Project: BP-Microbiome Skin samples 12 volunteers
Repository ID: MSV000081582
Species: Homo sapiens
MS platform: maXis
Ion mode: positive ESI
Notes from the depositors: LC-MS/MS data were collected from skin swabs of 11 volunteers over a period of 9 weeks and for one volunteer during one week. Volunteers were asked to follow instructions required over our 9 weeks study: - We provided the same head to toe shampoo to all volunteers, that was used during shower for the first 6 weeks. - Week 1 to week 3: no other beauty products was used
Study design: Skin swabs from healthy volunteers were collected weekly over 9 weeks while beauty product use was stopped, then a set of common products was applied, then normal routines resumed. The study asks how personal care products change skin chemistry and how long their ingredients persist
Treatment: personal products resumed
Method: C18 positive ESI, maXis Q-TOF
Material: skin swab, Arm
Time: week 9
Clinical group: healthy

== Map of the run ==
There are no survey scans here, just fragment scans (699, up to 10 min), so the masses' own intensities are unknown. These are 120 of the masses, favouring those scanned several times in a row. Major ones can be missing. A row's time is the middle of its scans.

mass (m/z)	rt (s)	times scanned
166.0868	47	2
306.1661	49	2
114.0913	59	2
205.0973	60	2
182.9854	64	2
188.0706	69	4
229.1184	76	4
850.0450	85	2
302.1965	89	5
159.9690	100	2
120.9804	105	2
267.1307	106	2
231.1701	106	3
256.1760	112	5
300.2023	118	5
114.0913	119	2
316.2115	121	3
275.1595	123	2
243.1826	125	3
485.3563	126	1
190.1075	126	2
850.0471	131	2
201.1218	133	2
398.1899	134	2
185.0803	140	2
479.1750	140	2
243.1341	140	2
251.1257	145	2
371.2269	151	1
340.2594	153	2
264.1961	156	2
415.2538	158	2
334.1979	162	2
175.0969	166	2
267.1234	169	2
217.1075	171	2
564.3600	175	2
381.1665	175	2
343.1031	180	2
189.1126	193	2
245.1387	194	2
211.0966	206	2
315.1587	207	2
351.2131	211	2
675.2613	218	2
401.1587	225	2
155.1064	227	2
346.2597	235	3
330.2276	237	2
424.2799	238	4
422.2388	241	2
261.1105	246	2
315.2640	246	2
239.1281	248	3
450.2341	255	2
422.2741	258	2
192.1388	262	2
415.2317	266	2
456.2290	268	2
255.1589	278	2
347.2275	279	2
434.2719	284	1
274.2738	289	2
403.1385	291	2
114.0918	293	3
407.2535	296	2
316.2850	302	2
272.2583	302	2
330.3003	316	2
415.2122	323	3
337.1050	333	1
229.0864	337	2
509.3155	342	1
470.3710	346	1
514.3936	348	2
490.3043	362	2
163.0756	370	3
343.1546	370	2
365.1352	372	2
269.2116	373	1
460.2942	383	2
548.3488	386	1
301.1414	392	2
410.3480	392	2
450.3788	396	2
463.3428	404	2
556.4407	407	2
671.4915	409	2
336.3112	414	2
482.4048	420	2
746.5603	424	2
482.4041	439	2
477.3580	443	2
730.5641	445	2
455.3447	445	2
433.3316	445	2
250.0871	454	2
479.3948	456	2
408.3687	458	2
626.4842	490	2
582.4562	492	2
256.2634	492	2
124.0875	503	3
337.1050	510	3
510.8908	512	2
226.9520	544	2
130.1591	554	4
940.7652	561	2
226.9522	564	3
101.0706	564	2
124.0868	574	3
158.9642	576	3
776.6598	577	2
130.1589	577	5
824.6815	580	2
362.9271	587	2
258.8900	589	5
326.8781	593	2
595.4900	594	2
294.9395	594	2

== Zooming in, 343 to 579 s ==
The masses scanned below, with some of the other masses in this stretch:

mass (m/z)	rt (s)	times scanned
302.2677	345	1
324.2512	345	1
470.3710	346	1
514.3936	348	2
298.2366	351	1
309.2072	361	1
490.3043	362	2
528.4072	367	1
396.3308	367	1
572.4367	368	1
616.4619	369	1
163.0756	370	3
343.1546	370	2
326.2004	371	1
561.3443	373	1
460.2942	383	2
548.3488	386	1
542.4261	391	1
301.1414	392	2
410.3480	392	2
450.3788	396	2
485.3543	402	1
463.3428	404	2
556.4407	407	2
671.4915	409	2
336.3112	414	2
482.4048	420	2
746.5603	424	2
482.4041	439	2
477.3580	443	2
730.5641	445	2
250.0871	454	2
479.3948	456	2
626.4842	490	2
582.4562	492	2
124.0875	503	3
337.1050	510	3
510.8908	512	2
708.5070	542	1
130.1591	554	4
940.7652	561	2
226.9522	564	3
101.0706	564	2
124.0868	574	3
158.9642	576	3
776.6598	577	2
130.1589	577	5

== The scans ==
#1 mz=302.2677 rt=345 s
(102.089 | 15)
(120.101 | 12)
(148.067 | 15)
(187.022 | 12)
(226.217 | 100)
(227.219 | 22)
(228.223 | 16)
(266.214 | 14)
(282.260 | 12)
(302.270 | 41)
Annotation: Ion formula probably C17H36NO3+.

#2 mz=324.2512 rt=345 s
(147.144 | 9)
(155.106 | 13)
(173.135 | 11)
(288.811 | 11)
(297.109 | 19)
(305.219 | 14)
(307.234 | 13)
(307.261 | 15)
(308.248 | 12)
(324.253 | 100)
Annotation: Ion formula probably C19H34NO3+. This scan alone may not settle the call.

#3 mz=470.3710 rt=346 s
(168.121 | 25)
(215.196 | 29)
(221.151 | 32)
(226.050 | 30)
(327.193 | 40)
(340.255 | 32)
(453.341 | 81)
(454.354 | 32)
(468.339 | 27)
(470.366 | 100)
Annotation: Ion formula C23H52NO8+; adduct and structure open. This scan alone may not settle the call. Much of the strong signal is not assigned to this ion.

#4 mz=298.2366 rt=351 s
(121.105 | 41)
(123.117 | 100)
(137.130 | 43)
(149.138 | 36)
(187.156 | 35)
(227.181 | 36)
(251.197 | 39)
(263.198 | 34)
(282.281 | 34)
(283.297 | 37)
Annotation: Ion formula probably C17H32NO3+. This scan alone may not settle the call.

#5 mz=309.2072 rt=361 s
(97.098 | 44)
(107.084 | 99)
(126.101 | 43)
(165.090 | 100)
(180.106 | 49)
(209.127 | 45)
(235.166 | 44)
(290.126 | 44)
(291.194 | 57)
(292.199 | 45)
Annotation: Ion formula probably C18H29O4+. Much of the strong signal is not assigned to this ion.

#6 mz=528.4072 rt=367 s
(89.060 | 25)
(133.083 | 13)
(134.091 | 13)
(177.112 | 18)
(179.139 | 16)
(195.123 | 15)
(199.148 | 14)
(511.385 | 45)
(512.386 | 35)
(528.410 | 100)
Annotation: Low-mass fragments fit 89.060 C4H9O2+. Commonly read as 89.060 (polyethylene glycol unit), though other structures fit.

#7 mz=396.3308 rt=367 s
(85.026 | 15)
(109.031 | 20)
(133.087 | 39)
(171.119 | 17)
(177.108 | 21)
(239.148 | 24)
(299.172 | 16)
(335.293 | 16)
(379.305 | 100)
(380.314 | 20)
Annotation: Ion formula probably C20H46NO6+. Much of the strong signal is not assigned to this ion.

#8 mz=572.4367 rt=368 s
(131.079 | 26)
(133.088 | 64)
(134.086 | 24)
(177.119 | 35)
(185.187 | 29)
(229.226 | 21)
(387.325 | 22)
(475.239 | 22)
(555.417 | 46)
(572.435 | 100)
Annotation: Unassigned.

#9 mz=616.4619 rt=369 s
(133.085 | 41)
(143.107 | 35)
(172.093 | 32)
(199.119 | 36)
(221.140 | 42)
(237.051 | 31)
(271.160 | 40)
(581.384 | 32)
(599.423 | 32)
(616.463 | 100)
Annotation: Ion formula probably C30H66NO11+. This ion alone may not settle the call. Much of the strong signal is not assigned to this ion.

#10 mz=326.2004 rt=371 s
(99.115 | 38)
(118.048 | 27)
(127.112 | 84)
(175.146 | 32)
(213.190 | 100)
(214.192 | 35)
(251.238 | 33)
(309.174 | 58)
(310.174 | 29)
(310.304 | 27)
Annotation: Mass differences fit NH3 to 309.174. Low-mass fragments fit 99.115 C7H15+.

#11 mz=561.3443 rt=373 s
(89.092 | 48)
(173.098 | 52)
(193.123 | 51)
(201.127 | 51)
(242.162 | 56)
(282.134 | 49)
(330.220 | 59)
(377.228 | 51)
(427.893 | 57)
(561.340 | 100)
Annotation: Ion formula probably C32H49O8+. The call may need more than this one scan. Much of the strong signal is not assigned to this ion.

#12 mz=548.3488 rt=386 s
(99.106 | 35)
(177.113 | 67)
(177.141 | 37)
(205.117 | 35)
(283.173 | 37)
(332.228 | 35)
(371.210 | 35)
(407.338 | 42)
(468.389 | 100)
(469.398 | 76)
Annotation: Ion formula probably C24H54NO10S+. This scan alone may not settle the call.

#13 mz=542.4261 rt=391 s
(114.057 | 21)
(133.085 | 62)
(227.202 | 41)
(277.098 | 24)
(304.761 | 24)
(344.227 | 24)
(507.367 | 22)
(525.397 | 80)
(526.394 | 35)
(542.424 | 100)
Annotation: Ion formula probably C27H60NO9+. Much of the strong signal is not assigned to this ion.

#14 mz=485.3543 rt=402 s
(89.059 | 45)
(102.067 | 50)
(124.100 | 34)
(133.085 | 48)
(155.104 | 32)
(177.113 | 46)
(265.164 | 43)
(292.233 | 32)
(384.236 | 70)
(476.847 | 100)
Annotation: Low-mass fragments fit 89.059 C4H9O2+. Commonly read as 89.059 (polyethylene glycol unit), though other structures fit.

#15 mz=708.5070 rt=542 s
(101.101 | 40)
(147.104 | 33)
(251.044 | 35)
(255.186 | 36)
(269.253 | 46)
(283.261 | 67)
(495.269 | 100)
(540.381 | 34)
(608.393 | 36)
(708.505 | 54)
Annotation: No annotation.

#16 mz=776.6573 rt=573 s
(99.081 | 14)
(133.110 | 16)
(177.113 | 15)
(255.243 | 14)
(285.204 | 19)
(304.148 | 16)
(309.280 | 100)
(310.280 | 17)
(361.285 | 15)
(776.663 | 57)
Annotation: No annotation.

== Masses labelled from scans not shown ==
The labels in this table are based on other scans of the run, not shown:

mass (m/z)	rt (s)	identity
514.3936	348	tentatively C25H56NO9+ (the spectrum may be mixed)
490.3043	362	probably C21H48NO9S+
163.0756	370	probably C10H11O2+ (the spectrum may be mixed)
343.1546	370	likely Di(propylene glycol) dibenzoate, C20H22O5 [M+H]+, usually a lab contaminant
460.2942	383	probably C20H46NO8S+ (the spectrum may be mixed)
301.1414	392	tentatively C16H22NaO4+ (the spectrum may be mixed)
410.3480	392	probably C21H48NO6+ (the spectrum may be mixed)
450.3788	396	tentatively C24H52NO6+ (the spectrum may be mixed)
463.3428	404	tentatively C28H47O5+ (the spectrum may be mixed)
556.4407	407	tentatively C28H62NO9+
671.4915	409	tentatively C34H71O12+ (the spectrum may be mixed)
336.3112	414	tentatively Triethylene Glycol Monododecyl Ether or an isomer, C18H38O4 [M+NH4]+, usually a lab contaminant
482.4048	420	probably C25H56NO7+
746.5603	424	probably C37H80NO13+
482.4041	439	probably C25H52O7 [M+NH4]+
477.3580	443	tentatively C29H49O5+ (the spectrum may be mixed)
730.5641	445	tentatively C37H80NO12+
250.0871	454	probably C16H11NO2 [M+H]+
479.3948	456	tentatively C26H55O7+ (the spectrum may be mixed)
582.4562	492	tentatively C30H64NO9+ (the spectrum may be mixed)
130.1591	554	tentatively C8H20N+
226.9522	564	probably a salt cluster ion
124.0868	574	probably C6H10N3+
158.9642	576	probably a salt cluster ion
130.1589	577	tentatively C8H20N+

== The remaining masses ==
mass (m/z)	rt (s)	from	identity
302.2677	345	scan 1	tentatively C17H36NO3+
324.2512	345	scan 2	tentatively C19H34NO3+
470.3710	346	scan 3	probably C23H52NO8+ (the spectrum may be mixed)
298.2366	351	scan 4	tentatively C17H32NO3+
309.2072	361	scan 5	tentatively C18H29O4+ (the spectrum may be mixed)
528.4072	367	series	likely a PEG-type polymer or detergent, one of a series 44.026 Da apart in neutral mass
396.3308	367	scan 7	tentatively C20H46NO6+ (the spectrum may be mixed), in a PEG-type series, so probably a contaminant
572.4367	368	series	likely a PEG-type polymer or detergent, one of a series 44.026 Da apart in neutral mass
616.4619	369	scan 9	tentatively C30H66NO11+ (the spectrum may be mixed), in a PEG-type series, so probably a contaminant
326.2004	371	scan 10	unlabelled
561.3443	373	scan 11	tentatively C32H49O8+ (the spectrum may be mixed)
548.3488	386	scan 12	tentatively C24H54NO10S+
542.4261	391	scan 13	tentatively C27H60NO9+ (the spectrum may be mixed)
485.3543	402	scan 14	unlabelled
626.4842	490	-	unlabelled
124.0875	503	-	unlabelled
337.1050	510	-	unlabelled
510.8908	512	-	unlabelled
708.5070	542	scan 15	unlabelled
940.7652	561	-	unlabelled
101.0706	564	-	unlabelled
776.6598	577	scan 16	unlabelled